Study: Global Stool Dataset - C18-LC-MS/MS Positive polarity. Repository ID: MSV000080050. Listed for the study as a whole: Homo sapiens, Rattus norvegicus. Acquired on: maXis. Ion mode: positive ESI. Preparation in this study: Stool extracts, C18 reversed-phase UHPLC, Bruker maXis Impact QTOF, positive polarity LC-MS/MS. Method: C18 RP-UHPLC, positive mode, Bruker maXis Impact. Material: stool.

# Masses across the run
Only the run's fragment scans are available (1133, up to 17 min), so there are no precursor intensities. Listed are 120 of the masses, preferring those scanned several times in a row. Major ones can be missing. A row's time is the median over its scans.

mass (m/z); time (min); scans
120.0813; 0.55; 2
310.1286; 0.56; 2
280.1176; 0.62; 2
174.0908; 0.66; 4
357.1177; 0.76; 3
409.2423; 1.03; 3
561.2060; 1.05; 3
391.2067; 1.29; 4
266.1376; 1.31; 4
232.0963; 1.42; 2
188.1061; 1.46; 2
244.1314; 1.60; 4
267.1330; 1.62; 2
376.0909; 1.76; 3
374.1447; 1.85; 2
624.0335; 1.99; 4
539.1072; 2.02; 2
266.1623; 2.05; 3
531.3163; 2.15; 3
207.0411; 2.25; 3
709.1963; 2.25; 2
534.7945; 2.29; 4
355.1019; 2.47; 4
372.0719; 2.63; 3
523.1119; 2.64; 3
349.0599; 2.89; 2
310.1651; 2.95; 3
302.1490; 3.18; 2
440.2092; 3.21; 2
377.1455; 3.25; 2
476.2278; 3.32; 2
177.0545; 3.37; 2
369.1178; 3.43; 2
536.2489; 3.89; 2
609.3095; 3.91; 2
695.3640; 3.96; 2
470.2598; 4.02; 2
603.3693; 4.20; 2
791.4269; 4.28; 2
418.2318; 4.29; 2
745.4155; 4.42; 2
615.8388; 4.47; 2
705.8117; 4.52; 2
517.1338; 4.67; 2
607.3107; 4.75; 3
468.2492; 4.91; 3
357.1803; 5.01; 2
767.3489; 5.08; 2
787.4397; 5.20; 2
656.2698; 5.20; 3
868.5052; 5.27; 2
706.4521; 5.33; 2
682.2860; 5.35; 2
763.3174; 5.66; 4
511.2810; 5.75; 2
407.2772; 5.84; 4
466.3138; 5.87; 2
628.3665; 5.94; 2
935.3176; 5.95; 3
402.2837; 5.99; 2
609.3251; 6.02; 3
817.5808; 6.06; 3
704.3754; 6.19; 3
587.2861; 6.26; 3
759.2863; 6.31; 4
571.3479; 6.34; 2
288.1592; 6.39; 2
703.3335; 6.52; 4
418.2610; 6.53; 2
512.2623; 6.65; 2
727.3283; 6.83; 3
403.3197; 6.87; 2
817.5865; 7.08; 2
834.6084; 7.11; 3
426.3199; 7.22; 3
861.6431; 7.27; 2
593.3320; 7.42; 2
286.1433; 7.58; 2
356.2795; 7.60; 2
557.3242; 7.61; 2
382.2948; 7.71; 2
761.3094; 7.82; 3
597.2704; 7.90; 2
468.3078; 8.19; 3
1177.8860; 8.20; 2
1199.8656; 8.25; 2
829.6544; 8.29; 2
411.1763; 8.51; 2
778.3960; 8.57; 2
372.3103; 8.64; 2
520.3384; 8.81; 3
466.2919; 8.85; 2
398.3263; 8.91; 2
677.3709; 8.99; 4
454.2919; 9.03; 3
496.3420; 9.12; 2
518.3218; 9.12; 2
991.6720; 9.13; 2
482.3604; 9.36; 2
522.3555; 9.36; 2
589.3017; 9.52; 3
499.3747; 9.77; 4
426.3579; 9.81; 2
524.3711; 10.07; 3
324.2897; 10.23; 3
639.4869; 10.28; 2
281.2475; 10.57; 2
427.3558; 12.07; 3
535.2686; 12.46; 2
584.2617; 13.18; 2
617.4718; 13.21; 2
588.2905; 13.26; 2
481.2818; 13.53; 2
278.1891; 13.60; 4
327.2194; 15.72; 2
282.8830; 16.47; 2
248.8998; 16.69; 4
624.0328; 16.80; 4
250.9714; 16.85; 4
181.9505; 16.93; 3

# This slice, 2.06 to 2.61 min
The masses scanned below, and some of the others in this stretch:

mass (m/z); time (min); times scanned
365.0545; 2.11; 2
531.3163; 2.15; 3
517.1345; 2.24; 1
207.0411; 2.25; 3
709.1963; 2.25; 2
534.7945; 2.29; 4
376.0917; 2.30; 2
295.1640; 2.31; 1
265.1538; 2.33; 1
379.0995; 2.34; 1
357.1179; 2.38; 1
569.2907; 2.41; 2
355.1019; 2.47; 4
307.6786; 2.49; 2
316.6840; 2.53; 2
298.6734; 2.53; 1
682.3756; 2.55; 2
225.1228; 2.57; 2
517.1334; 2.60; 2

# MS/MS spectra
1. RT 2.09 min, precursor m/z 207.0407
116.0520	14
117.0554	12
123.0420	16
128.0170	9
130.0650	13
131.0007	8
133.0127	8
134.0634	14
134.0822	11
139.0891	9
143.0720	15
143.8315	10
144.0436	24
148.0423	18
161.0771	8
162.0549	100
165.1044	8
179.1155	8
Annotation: Not annotated.

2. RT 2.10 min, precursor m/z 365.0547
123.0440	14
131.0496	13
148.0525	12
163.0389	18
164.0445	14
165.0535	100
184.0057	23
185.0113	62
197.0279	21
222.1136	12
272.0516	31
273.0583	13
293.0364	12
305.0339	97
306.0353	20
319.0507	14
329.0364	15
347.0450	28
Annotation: Ion C14H13N4O6S+, likely [M+H]+ of C14H12N4O6S; structure open.
Peak formulas, by exact mass: 123.0440 C7H7O2+; 131.0496 C9H7O+; 163.0389 C9H7O3+; 164.0445 C7H6N3O2+; 165.0535 C9H9O3+; 184.0057 C7H6NO3S+ (loss of C7H7N3O3); 197.0279 C12H7NS+•; 272.0516 C12H8N4O4+•; 305.0339 C12H9N4O4S+ (loss of C2H4O2); 347.0450 C14H11N4O5S+ (loss of H2O)

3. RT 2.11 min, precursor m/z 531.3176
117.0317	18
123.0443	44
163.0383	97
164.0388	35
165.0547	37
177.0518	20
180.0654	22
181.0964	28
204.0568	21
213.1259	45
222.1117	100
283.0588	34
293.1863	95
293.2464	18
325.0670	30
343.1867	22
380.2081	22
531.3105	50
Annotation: [M+H]+ of C28H42N4O6; best candidate, uncertain: Kukoamine A, O=C(CCc1ccc(O)c(O)c1)NCCCNCCCCNCCCNC(=O)CCc1ccc(O)c(O)c1.
Possible structures for C28H42N4O6 [M+H]+ (probability): Kukoamine A, O=C(CCc1ccc(O)c(O)c1)NCCCNCCCCNCCCNC(=O)CCc1ccc(O)c(O)c1 (56%); Kukoamine B, NCCCN(CCCCNCCCNC(=O)CCc1ccc(O)c(O)c1)C(=O)CCc1ccc(O)c(O)c1 (5%); other (39%)
Peak formulas, by exact mass: 123.0443 C7H7O2+; 163.0383 C9H7O3+; 165.0547 C9H9O3+; 177.0518 C8H7N3O2+•; 180.0654 C9H10NO3+; 181.0964 C9H13N2O2+; 204.0568 C15H8O+•; 213.1259 C15H17O+; 222.1117 C12H16NO3+; 293.1863 C16H25N2O3+; 293.2464 C19H33O2+; 343.1867 C16H27N2O6+ (loss of C12H16N2); 380.2081 C23H28N2O3+•; 531.3105 C28H43N4O6+ (precursor)

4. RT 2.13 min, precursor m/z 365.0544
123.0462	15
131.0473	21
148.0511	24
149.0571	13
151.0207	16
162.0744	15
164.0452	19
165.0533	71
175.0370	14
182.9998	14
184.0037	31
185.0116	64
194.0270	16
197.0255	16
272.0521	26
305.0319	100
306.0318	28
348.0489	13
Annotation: Ion C14H13N4O6S+, likely [M+H]+ of C14H12N4O6S; structure open.
Peak formulas, by exact mass: 131.0473 C7H5N3+•; 148.0511 C9H8O2+•; 149.0571 C7H7N3O+•; 151.0207 C8H7OS+; 164.0452 C7H6N3O2+; 165.0533 C9H9O3+; 175.0370 C8H5N3O2+•; 194.0270 C9H8NO2S+ (loss of C5H5N3O4); 197.0255 C9H9O3S+ (loss of C5H4N4O3); 272.0521 C12H8N4O4+•; 305.0319 C12H9N4O4S+ (loss of C2H4O2)

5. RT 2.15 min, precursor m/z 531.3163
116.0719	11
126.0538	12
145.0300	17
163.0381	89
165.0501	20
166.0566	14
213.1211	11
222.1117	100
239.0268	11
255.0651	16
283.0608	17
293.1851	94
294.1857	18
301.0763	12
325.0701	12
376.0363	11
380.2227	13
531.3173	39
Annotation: [M+H]+ of C28H42N4O6; best candidate, uncertain: Kukoamine A, O=C(CCc1ccc(O)c(O)c1)NCCCNCCCCNCCCNC(=O)CCc1ccc(O)c(O)c1. Likely class: Phenols.
Possible structures for C28H42N4O6 [M+H]+ (probability): Kukoamine A, O=C(CCc1ccc(O)c(O)c1)NCCCNCCCCNCCCNC(=O)CCc1ccc(O)c(O)c1 (56%); Kukoamine B, NCCCN(CCCCNCCCNC(=O)CCc1ccc(O)c(O)c1)C(=O)CCc1ccc(O)c(O)c1 (19%); Kukoamine D, NCCCNCCCCN(CCCNC(=O)CCc1ccc(O)c(O)c1)C(=O)CCc1ccc(O)c(O)c1 (7%); Kukoamine C, NCCCN(CCCCN(CCCN)C(=O)CCc1ccc(O)c(O)c1)C(=O)CCc1ccc(O)c(O)c1 (7%); other (11%)
Peak formulas, by exact mass: 126.0538 C6H8NO2+; 163.0381 C9H7O3+; 165.0501 C4H9N2O5+; 222.1117 C12H16NO3+; 293.1851 C16H25N2O3+; 380.2227 C24H30NO3+ (loss of C4H13N3O3); 531.3173 C28H43N4O6+ (precursor)

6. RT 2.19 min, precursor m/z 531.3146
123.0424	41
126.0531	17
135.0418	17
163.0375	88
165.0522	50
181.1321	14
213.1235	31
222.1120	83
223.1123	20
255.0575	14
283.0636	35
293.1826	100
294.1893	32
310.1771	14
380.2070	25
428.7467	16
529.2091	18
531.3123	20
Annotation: [M+H]+ of C28H42N4O6; best candidate, uncertain: Kukoamine A, O=C(CCc1ccc(O)c(O)c1)NCCCNCCCCNCCCNC(=O)CCc1ccc(O)c(O)c1.
Possible structures for C28H42N4O6 [M+H]+ (probability): Kukoamine A, O=C(CCc1ccc(O)c(O)c1)NCCCNCCCCNCCCNC(=O)CCc1ccc(O)c(O)c1 (56%); other (44%)
Peak formulas, by exact mass: 123.0424 C5H5N3O+•; 126.0531 C4H6N4O+•; 135.0418 C6H5N3O+•; 165.0522 C7H7N3O2+•; 181.1321 C10H17N2O+; 213.1235 C10H17N2O3+; 222.1120 C12H16NO3+; 223.1123 C16H15O+; 294.1893 C13H28NO6+; 380.2070 C20H30NO6+ (loss of C8H13N3); 531.3123 C28H43N4O6+ (precursor)

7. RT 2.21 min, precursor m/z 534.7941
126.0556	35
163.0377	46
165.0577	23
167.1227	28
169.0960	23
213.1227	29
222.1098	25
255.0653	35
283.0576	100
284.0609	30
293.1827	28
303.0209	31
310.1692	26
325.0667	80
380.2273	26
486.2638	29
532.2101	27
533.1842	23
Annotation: Small ions: 126.0556 C6H8NO2+.

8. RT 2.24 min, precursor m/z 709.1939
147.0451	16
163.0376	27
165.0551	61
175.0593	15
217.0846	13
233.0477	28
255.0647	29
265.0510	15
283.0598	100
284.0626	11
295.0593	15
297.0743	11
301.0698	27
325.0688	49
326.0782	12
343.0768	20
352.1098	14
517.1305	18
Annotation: Ion formula probably C32H37O18+.
Peak formulas, by exact mass: 163.0376 C9H7O3+; 165.0551 C9H9O3+; 175.0593 C7H11O5+; 217.0846 C13H13O3+; 255.0647 C15H11O4+; 283.0598 C16H11O5+; 295.0593 C17H11O5+; 297.0743 C17H13O5+; 301.0698 C16H13O6+; 325.0688 C18H13O6+; 326.0782 C18H14O6+•; 352.1098 C24H16O3+•; 517.1305 C25H25O12+ (loss of C7H12O6)

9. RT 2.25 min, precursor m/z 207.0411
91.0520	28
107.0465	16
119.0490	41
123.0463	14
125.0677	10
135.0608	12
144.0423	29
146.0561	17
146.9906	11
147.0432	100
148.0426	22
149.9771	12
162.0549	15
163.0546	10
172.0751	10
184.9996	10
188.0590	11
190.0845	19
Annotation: Ion formula probably C9H12KO3+. Some main peaks are unassigned, so the spectrum may be mixed.

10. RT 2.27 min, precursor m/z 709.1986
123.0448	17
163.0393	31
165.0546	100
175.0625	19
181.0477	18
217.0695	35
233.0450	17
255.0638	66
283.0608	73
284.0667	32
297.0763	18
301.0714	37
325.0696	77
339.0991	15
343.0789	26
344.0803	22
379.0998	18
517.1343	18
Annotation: Ion formula probably C32H37O18+.
Peak formulas, by exact mass: 163.0393 C9H7O3+; 165.0546 C9H9O3+; 217.0695 C9H13O6+; 233.0450 C12H9O5+; 255.0638 C15H11O4+; 283.0608 C16H11O5+; 297.0763 C17H13O5+; 301.0714 C16H13O6+; 325.0696 C18H13O6+; 339.0991 C23H15O3+; 343.0789 C18H15O7+; 379.0998 C18H19O9+; 517.1343 C25H25O12+ (loss of C7H12O6)

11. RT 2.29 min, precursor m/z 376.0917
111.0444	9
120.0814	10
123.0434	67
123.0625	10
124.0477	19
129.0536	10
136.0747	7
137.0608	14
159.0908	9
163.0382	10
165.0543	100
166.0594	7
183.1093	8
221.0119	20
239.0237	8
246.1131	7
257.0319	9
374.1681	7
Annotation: Small ions: 159.0908 C10H11N2+, 120.0814 C8H10N+, 111.0444 C6H7O2+.

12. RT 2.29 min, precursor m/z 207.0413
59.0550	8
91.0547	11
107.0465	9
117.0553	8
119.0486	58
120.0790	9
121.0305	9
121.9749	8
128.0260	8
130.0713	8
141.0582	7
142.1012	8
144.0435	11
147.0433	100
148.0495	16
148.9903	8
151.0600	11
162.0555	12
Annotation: No confident match or formula.

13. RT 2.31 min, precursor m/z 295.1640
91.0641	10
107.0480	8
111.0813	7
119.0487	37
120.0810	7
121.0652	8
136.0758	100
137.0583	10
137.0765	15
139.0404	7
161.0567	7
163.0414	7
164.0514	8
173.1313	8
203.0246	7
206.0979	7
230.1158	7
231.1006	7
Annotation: Ion C15H23N2O4+, likely [M+H]+ of C15H22N2O4; structure open. Likely class: Carboxylic acids and derivatives.
Peak formulas, by exact mass: 107.0480 C7H7O+ (loss of C8H16N2O3); 119.0487 C8H7O+ (loss of C7H16N2O3); 120.0810 C8H10N+ (loss of C7H13NO4); 121.0652 C8H9O+ (loss of C7H14N2O3); 136.0758 C8H10NO+ (loss of C7H13NO3); 137.0583 C8H9O2+ (loss of C7H14N2O2); 173.1313 C13H17+ (loss of C2H6N2O4); 230.1158 C14H16NO2+; 231.1006 C14H15O3+

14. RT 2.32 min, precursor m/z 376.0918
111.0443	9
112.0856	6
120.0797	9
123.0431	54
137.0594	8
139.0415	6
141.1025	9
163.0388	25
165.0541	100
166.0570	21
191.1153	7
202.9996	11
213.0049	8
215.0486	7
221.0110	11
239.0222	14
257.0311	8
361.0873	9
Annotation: Small ions: 141.1025 C7H13N2O+, 120.0797 C8H10N+, 111.0443 C6H7O2+. Candidate ion formulas, none certain: C12H18N5O7S+ 0.17.

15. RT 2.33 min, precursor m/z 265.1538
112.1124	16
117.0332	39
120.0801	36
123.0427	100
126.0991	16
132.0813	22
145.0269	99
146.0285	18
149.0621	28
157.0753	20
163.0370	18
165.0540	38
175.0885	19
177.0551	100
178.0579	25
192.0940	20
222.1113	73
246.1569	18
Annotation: Ion formula C14H21N2O3+; adduct and structure open. A better scan would help confirm this. Some main peaks are unassigned, so the spectrum may be mixed.

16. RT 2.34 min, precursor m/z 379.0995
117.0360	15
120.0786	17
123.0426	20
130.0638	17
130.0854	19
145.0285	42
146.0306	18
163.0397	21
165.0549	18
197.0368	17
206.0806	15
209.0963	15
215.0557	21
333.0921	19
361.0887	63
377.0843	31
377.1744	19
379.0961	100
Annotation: Ion formula C16H20NaO9+; adduct and structure open. Another ion of the same compound would help confirm this.

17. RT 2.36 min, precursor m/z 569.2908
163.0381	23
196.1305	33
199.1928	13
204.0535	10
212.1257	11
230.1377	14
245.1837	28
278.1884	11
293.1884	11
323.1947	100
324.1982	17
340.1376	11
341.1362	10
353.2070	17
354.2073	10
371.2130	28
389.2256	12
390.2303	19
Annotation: Precursor loses C6H12O6 to 389.2256, C12H20O10 to 245.1837.

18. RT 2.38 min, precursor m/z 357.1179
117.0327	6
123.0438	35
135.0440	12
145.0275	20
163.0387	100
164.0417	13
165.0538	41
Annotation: Ion C16H21O9+, likely [M+H]+ of C16H20O9; structure open.
Peak formulas, by exact mass: 117.0327 C8H5O+; 123.0438 C7H7O2+; 135.0440 C8H7O2+; 145.0275 C9H5O2+; 163.0387 C9H7O3+ (loss of C7H14O6); 165.0538 C9H9O3+ (loss of C7H12O6)

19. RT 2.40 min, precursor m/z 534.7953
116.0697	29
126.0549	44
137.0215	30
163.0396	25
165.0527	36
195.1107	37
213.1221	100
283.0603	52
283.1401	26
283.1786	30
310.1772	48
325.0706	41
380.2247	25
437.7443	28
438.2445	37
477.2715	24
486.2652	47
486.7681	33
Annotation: Small ions: 126.0549 C6H8NO2+, 116.0697 C5H10NO2+.

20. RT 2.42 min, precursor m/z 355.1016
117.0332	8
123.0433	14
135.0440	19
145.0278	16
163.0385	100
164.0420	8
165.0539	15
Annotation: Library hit: Chlorogenic Acid; C16H18O9; [M+H]+; O=C(C=Cc1ccc(O)c(O)c1)OC1CC(O)(C(=O)O)CC(O)C1O. The spectrum does not separate it from Cryptochlorogenic acid (O=C(C=Cc1ccc(O)c(O)c1)OC1C(O)CC(O)(C(=O)O)CC1O).
Peak formulas, by exact mass: 117.0332 C8H5O+; 135.0440 C8H7O2+; 145.0278 C9H5O2+; 163.0385 C9H7O3+ (loss of C7H12O6)

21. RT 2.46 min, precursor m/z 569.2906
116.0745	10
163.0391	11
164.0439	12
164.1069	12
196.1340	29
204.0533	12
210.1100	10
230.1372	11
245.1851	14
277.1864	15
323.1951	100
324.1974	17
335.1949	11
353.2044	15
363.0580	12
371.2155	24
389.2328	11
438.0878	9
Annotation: Precursor loses C12H20O10 to 245.1851. Small ions: 164.1069 C10H14NO+.

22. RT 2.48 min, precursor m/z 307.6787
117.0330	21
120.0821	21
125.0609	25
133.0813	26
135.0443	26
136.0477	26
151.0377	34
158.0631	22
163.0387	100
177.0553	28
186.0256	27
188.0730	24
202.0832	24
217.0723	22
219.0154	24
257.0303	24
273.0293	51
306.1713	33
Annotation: Unassigned.

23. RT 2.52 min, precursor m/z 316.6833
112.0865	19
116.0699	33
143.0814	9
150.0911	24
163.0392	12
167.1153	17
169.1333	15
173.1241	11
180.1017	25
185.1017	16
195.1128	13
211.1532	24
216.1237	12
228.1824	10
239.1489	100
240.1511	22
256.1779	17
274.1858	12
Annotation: Small ions: 116.0699 C5H10NO2+.

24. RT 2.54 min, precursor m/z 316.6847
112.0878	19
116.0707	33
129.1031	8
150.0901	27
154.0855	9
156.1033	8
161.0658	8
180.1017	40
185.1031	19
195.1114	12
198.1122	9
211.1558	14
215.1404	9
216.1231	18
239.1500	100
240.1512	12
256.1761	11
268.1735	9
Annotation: Small ions: 116.0707 C5H10NO2+.

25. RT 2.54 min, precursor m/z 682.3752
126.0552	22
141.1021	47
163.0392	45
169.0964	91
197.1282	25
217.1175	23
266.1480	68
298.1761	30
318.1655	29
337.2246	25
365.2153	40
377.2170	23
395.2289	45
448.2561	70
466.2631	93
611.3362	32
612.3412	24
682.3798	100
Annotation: Small ions: 141.1021 C7H13N2O+, 126.0552 C6H8NO2+.

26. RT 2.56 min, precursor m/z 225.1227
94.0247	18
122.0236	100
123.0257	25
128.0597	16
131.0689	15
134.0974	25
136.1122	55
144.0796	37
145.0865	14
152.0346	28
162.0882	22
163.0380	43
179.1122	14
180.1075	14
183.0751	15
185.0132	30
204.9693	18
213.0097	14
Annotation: Ion formula probably C11H17N2O3+. Some main peaks are unassigned, so the spectrum may be mixed.

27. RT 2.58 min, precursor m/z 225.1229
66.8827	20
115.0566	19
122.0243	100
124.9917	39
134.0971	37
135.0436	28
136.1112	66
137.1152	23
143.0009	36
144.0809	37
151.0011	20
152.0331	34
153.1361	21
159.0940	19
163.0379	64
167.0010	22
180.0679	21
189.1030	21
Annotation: Ion formula probably C11H17N2O3+. Some main peaks are unassigned, so the spectrum may be mixed.

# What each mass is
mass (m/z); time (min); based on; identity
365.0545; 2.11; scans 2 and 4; probably C14H12N4O6S [M+H]+
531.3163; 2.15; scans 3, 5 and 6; tentatively Kukoamine A, C28H42N4O6 [M+H]+
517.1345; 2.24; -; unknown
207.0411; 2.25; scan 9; tentatively C9H12KO3+ (the spectrum may be mixed)
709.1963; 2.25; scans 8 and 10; tentatively C32H37O18+
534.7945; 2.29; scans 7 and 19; unknown
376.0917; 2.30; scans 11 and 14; unknown
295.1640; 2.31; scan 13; probably C15H22N2O4 [M+H]+
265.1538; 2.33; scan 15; probably C14H21N2O3+ (the spectrum may be mixed)
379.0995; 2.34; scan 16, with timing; probably [M+Na]+ of the molecule that gives 357.1179 (C16H20O9)
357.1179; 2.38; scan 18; probably C16H20O9 [M+H]+
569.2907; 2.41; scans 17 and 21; unknown
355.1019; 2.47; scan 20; putatively Chlorogenic Acid or an isomer, C16H18O9 [M+H]+
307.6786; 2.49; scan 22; unknown
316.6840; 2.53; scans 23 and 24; unknown
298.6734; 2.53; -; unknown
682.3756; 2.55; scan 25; unknown
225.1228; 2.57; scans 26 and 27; tentatively C11H17N2O3+ (the spectrum may be mixed)
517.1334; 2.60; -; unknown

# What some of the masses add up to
- At 2.38 min, 2 masses probably come from one molecule, C16H20O9: 357.1179 [M+H]+ and 379.0995 [M+Na]+.